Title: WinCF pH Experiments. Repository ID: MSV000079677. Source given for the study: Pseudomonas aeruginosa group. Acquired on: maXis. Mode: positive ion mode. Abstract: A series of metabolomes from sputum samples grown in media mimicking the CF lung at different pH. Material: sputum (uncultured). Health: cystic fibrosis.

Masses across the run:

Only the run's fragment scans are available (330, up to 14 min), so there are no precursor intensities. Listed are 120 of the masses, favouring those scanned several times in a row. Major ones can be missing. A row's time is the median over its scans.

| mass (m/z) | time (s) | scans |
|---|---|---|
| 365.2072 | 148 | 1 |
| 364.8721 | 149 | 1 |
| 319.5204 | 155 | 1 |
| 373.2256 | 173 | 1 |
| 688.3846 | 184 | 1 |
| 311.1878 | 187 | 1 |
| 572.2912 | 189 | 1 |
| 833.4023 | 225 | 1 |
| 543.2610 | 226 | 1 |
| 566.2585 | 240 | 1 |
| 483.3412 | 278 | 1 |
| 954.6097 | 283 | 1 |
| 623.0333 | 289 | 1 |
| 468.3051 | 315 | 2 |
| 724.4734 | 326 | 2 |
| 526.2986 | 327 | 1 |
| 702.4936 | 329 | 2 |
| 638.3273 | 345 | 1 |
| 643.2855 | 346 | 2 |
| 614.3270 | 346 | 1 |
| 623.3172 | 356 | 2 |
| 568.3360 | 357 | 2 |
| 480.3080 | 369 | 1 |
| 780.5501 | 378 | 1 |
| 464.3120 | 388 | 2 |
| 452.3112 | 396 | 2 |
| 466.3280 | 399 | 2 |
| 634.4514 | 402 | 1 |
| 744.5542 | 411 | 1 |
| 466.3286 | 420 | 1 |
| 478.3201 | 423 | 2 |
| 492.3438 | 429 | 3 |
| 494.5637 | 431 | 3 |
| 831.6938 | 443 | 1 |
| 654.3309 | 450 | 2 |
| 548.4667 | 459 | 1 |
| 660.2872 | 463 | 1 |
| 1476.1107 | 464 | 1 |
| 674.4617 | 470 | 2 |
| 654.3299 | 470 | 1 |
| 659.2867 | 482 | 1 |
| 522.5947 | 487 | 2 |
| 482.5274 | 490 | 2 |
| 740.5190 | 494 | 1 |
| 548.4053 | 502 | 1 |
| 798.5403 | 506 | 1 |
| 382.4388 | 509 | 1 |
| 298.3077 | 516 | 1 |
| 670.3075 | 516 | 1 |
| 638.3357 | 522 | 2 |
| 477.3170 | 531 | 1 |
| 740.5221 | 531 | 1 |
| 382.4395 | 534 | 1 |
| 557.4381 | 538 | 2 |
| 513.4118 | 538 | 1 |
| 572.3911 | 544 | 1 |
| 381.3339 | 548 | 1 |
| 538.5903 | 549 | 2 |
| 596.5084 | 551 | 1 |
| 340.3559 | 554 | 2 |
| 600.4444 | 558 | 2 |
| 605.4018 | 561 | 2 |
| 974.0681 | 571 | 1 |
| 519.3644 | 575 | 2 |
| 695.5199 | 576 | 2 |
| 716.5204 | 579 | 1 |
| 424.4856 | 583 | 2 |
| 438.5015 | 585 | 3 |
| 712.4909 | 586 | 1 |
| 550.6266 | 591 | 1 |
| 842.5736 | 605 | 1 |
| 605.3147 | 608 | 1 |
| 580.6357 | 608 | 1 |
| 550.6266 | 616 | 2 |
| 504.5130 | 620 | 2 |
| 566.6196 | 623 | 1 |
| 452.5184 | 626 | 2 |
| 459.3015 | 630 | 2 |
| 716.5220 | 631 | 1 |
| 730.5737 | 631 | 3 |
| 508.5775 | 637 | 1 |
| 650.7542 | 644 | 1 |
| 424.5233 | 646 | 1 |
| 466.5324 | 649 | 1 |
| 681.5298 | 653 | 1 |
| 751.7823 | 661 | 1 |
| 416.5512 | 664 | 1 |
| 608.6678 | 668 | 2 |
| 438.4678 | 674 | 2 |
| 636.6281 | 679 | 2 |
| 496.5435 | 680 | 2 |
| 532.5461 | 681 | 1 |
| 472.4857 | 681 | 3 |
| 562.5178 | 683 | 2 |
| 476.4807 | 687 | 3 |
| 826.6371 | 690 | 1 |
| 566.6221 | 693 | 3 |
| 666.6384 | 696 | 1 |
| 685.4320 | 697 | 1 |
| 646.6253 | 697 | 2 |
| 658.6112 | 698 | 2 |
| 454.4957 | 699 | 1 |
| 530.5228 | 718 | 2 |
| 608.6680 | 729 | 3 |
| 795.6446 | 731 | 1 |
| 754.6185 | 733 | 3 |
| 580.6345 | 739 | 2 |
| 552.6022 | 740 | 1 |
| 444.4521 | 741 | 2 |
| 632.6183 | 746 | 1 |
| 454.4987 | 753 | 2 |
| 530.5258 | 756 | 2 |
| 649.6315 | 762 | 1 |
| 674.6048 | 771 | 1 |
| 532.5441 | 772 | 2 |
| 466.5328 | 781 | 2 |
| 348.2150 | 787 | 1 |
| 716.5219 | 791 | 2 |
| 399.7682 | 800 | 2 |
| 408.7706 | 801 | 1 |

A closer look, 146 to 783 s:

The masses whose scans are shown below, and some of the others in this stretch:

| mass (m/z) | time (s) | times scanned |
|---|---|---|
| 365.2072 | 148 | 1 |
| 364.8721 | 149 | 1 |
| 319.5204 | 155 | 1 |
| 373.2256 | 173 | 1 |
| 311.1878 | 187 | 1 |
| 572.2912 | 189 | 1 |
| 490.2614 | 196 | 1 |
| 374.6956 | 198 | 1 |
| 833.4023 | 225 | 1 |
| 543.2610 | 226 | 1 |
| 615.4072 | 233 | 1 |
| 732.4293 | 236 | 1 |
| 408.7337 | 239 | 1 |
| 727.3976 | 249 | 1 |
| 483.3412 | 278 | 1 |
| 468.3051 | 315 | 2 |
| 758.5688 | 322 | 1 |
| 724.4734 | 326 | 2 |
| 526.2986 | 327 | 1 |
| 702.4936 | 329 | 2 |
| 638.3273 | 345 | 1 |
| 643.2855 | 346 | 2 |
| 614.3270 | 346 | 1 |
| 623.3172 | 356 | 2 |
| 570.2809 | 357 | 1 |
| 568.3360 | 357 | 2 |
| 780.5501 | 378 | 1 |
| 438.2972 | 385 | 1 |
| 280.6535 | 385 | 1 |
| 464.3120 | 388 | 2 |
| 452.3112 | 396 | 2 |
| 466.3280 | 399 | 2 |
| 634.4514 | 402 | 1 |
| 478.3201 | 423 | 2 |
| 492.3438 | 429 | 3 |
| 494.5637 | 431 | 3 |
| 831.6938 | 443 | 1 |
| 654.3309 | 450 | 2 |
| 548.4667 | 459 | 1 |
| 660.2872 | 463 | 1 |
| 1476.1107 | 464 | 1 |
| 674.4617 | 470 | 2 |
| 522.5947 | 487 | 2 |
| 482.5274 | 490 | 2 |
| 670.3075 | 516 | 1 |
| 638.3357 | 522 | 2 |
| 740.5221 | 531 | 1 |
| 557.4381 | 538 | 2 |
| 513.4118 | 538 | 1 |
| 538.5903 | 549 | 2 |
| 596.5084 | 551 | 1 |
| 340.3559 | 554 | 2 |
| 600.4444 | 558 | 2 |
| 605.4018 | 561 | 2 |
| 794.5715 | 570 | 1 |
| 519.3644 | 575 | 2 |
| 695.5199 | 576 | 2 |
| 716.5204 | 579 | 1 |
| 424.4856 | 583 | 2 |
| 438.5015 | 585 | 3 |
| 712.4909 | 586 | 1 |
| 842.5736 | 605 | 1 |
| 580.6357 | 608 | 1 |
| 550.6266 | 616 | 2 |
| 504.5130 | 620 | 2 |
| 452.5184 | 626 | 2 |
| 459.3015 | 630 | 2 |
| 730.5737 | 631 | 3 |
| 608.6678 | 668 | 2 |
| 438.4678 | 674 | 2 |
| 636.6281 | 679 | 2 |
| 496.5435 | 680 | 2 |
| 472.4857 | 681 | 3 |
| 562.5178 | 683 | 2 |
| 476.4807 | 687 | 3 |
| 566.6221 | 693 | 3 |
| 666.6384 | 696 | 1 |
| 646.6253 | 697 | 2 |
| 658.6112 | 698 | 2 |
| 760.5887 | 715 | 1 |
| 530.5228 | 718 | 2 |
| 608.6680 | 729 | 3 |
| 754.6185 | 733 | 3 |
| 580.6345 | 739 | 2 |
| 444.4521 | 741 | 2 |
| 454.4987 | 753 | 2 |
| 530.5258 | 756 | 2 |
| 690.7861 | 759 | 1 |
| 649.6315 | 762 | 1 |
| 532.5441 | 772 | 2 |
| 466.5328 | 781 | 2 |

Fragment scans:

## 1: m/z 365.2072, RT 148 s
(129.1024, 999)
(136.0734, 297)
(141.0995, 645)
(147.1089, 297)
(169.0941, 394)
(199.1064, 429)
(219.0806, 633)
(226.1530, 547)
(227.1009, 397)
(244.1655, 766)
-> By mass alone: 129.1024 C6H13N2O+.

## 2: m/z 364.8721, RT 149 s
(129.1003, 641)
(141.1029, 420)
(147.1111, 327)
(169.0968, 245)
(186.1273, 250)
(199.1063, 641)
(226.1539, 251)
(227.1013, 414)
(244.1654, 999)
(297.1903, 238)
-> By mass alone: 141.1029 C7H13N2O+.

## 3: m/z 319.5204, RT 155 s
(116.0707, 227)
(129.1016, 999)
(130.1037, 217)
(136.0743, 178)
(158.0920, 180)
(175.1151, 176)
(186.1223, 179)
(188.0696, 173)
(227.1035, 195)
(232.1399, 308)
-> By mass alone: 116.0707 C5H10NO2+.

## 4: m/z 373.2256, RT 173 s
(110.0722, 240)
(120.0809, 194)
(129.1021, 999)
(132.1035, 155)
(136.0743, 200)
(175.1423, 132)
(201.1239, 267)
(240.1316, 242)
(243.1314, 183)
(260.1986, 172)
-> By mass alone: 120.0809 C8H10N+. Often a marker: 120.0809 (phenylalanine immonium); isomers are possible.

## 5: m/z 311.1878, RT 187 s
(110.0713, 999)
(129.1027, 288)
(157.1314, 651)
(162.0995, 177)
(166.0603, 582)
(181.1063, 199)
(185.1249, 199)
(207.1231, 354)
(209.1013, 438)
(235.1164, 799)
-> By mass alone: 129.1027 C6H13N2O+.

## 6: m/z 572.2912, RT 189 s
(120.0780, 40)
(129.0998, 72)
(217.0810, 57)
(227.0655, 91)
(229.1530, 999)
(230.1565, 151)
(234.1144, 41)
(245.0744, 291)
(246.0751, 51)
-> Likely formula C25H41N5O10 ([M+H]+, ion C25H42N5O10+). (p = 0.94).
Fragment ions:
- 217.0810 C8H13N2O5+
- 227.0655 C9H11N2O5+

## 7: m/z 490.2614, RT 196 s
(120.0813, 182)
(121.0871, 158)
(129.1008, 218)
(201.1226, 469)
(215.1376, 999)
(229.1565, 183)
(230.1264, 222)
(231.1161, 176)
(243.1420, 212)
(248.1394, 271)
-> By mass alone: 120.0813 C8H10N+. Often a marker: 120.0813 (phenylalanine immonium); isomers are possible.

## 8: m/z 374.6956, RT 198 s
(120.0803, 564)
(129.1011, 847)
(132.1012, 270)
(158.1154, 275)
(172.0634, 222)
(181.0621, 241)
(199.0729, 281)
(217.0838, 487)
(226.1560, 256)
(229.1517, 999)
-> By mass alone: 120.0803 C8H10N+. Often a marker: 120.0803 (phenylalanine immonium); isomers are possible.

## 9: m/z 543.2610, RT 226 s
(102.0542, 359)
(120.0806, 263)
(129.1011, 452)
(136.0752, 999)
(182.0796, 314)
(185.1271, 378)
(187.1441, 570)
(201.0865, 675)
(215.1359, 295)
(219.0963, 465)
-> By mass alone: 120.0806 C8H10N+, 102.0542 C4H8NO2+. Often a marker: 120.0806 (phenylalanine immonium); isomers are possible.

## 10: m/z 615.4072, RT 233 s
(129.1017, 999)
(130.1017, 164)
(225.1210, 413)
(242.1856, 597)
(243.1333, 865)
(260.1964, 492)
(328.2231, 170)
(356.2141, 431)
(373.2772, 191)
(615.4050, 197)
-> Best ion formula, uncertain: C29H55N6O8+. (p = 0.57).
Candidates for C29H54N6O8 [M+H]+, with the chance of each:
- CCC(C)C(N)C(=O)NC(CCC(=O)O)C(=O)NC(C(=O)NC(CCCCN)C(=O)NC(C(=O)O)C(C)CC)C(C)CC (in silico) (11%)
- not listed (89%)
Fragment ions:
- 129.1017 C6H13N2O+
- 242.1856 C12H24N3O2+
- 243.1333 C11H19N2O4+
- 260.1964 C12H26N3O3+
- 328.2231 C16H30N3O4+
- 356.2141 C12H30N5O7+
- 615.4050 C29H55N6O8+ (precursor)

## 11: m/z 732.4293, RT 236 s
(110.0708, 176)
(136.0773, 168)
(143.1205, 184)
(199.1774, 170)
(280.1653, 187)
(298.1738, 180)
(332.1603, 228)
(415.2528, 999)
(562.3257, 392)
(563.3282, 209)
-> By mass alone: 110.0708 C5H8N3+. Often a marker: 110.0708 (histidine immonium); isomers are possible.

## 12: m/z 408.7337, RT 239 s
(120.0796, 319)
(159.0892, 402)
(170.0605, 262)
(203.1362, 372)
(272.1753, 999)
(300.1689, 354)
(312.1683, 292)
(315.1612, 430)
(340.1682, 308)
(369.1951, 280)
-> No annotation.

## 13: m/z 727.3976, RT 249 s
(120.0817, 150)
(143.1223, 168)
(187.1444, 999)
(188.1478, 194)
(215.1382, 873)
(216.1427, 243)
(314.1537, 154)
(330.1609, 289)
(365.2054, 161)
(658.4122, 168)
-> By mass alone: 120.0817 C8H10N+. Often a marker: 120.0817 (phenylalanine immonium); isomers are possible.

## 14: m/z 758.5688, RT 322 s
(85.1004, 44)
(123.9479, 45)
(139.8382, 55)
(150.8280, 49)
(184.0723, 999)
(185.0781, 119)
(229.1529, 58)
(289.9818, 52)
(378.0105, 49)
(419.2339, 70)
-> Likely formula C42H80NO8P ([M+H]+, ion C42H81NO8P+). (p = 0.91).
Fragment ions:
- 85.1004 C6H13+
- 184.0723 C5H15NO4P+

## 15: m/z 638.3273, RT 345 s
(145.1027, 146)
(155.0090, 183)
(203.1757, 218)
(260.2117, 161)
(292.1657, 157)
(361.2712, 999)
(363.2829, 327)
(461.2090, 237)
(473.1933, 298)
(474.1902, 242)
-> Best ion formula, uncertain: C29H53NO12P+. Another ion of the same compound would help confirm this.

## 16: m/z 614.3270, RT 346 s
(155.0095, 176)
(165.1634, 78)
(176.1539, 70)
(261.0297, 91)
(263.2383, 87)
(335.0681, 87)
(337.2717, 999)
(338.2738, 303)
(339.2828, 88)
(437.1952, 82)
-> By mass alone: 165.1634 C12H21+.

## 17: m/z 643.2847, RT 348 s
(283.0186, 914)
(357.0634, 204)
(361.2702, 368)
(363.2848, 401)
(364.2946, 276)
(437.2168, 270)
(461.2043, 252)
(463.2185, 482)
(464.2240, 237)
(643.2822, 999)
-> A weak lead: LPI 20:4, C29H49O12P, [M+Na]+. A better scan would help confirm this. (p = 0.68).
Fragment ions:
- 283.0186 C6H13NaO9P+
- 361.2702 C21H38NaO3+
- 363.2848 C21H40NaO3+
- 461.2043 C23H35NaO6P+
- 643.2822 C29H49NaO12P+ (precursor)

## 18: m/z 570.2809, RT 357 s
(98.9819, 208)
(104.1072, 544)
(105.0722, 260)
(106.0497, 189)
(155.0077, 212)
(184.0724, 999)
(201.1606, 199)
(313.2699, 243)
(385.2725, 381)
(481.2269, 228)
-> By mass alone: 106.0497 C3H8NO3+, 104.1072 C5H14NO+. Often a marker: 104.1072 (choline); isomers are possible.

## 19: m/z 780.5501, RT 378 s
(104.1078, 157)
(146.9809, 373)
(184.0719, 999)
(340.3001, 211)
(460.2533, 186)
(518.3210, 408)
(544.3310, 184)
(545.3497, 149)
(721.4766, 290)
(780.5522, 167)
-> Best ion formula, uncertain: C42H80NNaO8P+. Another ion of the same compound would help confirm this. (p = 0.83).
Fragment ions:
- 104.1078 C5H14NO+
- 146.9809 C2H5NaO4P+
- 340.3001 C24H38N+
- 545.3497 C28H52NO7P+•
- 721.4766 C39H71NaO8P+ (C3H9N lost)
- 780.5522 C42H80NNaO8P+ (precursor)

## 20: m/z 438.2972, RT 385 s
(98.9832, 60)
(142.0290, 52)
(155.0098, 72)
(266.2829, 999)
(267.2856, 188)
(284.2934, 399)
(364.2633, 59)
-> Tentative: LPE O-16:1 (C21H44NO6P, [M+H]+).
Fragment ions:
- 98.9832 H4O4P+
- 155.0098 C3H8O5P+
- 266.2829 C18H36N+
- 284.2934 C18H38NO+

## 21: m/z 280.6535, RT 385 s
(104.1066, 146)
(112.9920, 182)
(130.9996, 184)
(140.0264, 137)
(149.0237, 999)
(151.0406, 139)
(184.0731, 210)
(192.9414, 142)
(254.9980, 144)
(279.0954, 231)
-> Unassigned.

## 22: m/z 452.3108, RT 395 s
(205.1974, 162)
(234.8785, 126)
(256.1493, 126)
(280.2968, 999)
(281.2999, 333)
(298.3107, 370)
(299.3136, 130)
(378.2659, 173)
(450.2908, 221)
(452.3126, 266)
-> No confident match or formula.

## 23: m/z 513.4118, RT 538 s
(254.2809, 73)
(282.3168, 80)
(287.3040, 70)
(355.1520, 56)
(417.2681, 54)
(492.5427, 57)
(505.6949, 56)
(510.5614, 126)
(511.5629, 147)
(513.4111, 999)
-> Not annotated.

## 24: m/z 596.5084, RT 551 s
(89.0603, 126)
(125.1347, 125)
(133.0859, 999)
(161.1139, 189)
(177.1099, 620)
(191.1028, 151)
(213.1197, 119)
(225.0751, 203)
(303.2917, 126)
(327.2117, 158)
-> Likely formula C32H66O8 ([M+NH4]+, ion C32H70NO8+).

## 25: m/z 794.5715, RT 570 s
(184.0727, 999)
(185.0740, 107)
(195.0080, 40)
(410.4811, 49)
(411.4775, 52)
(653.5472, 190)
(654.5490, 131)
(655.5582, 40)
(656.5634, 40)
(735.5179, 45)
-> Ion formula C45H81NO8P+; adduct and structure open. (p = 0.94). Likely class: Glycerophospholipids.
Fragment ions:
- 184.0727 C5H15NO4P+
- 656.5634 C42H74NO4+

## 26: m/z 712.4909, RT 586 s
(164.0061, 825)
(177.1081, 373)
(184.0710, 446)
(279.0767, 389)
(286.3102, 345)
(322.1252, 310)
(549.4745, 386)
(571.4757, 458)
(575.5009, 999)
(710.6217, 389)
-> Best ion formula, uncertain: C39H71NO8P+. A better scan would help confirm this.

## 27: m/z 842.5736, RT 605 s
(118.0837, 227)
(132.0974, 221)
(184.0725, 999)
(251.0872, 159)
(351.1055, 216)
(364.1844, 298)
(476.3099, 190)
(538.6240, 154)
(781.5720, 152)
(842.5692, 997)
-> Level 4: C49H81NO8P+.
Fragment ions:
- 184.0725 C5H15NO4P+
- 781.5720 C48H80NO5P+•
- 842.5692 C49H81NO8P+ (precursor)

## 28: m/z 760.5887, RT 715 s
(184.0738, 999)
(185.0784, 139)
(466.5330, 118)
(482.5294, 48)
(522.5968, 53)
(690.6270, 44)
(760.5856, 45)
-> Probably PC 34:1, C42H82NO8P, as [M+H]+. (p = 0.90).
Fragment ions:
- 184.0738 C5H15NO4P+
- 466.5330 C32H68N+
- 482.5294 C32H68NO+
- 522.5968 C36H76N+
- 760.5856 C42H83NO8P+ (precursor)

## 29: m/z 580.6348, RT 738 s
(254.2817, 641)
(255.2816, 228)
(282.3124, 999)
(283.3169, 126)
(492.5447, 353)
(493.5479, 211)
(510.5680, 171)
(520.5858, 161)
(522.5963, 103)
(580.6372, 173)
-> Best ion formula, uncertain: C39H82NO+. A better scan would help confirm this. Some main peaks are unassigned, so the spectrum may be mixed.

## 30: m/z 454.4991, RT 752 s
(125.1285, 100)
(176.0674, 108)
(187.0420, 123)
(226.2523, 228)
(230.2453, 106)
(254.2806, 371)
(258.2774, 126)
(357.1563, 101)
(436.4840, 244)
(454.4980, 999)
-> Best ion formula, uncertain: C30H64NO+. A better scan would help confirm this.

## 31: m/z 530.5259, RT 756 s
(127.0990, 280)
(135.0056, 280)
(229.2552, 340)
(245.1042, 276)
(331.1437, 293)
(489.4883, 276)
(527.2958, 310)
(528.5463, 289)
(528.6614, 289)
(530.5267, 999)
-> Best ion formula, uncertain: C34H69NNaO+. Another ion of the same compound would help confirm this. Some main peaks are unassigned, so the spectrum may be mixed.

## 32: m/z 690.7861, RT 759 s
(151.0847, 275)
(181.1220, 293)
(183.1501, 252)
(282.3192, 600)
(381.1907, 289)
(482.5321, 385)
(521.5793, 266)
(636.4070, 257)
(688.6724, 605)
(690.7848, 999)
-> Best ion formula, uncertain: C48H100N+. Some main peaks are unassigned, so the spectrum may be mixed.

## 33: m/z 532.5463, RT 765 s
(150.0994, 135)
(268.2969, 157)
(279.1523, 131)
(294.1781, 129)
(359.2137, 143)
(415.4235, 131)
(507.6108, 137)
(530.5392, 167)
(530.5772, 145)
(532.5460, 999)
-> Best ion formula, uncertain: C36H70NO+. A better scan would help confirm this. Some main peaks are unassigned, so the spectrum may be mixed.

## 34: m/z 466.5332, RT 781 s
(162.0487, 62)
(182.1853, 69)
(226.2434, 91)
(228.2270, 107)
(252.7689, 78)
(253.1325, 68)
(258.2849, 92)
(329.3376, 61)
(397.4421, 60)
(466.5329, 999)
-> Best ion formula, uncertain: C32H68N+. A better scan would help confirm this.

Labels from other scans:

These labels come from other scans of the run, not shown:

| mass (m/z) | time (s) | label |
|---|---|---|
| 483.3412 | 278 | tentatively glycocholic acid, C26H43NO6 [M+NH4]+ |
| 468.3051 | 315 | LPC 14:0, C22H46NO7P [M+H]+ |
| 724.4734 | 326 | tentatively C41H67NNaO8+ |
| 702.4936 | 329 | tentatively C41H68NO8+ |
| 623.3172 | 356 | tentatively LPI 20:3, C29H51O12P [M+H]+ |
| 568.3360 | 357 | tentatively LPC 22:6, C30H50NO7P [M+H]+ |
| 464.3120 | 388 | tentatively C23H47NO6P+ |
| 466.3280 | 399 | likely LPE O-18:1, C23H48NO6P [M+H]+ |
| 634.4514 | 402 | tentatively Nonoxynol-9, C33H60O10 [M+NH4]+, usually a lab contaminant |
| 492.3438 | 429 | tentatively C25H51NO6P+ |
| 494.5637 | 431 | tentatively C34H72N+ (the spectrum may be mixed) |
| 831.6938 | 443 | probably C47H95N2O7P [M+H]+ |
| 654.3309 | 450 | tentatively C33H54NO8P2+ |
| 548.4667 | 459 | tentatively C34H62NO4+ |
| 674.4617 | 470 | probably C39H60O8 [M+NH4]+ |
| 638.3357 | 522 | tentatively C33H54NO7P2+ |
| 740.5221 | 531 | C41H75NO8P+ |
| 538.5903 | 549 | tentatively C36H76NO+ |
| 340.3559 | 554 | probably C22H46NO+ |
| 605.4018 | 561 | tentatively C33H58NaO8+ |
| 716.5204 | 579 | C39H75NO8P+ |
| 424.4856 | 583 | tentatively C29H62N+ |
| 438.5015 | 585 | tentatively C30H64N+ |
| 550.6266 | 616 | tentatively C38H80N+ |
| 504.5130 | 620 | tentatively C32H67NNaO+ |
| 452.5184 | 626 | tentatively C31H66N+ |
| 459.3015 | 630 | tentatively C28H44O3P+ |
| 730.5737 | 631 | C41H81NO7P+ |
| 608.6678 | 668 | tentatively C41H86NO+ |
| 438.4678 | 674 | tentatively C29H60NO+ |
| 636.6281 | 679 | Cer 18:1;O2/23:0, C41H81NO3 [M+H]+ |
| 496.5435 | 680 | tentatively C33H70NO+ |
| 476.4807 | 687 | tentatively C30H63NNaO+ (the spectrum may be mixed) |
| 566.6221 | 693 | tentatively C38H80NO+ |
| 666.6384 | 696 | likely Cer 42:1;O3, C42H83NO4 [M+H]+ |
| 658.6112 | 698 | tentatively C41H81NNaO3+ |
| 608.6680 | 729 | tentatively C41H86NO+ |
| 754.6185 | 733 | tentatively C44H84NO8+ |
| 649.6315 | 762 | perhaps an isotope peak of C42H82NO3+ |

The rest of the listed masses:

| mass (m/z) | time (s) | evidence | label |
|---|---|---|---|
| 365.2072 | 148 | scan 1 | unassigned |
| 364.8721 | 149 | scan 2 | unassigned |
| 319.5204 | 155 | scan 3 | unassigned |
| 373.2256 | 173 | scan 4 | unassigned |
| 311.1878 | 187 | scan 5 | unassigned |
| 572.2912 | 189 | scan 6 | probably C25H41N5O10 [M+H]+ |
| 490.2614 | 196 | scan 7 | unassigned |
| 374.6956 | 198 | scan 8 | unassigned |
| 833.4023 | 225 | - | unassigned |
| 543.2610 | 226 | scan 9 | unassigned |
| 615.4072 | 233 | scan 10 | tentatively C29H55N6O8+ |
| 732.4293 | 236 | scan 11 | unassigned |
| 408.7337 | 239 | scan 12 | unassigned |
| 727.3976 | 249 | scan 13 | unassigned |
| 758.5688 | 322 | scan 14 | probably C42H80NO8P [M+H]+ |
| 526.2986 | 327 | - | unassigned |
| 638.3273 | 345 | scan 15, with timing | probably [M+NH4]+ of the molecule that gives 643.2855 (tentatively LPI 20:4) |
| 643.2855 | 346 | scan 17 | tentatively LPI 20:4, C29H49O12P [M+Na]+ |
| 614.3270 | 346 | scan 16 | unassigned |
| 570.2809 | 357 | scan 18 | unassigned |
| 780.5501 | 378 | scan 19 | tentatively C42H80NNaO8P+ |
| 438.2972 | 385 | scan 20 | tentatively LPE O-16:1 or an isomer, C21H44NO6P [M+H]+ |
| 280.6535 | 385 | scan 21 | unassigned |
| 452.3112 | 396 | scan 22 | unassigned |
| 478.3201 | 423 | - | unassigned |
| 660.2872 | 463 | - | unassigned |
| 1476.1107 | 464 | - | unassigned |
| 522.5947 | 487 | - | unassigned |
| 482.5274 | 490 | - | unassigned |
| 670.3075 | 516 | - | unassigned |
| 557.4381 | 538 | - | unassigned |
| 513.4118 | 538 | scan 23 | unassigned |
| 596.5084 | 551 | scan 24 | probably C32H66O8 [M+NH4]+ |
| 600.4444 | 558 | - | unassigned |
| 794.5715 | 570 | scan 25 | C45H81NO8P+ |
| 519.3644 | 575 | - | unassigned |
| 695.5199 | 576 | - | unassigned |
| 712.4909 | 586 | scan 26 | tentatively C39H71NO8P+ |
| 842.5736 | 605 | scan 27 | C49H81NO8P+ |
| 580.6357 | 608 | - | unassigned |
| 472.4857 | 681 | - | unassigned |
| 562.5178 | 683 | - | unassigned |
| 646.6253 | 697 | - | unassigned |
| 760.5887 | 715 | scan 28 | likely PC 34:1, C42H82NO8P [M+H]+ |
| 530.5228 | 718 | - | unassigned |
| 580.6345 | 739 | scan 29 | tentatively C39H82NO+ (the spectrum may be mixed) |
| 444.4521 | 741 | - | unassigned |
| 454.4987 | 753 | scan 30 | tentatively C30H64NO+ |
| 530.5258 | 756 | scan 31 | tentatively C34H69NNaO+ (the spectrum may be mixed) |
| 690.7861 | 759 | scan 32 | tentatively C48H100N+ (the spectrum may be mixed) |
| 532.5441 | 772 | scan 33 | tentatively C36H70NO+ (the spectrum may be mixed) |
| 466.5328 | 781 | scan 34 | tentatively C32H68N+ |

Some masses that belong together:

- At 346 s, 2 masses probably come from one molecule, tentatively LPI 20:4 (C29H49O12P): 643.2855 [M+Na]+ and 638.3273 [M+NH4]+.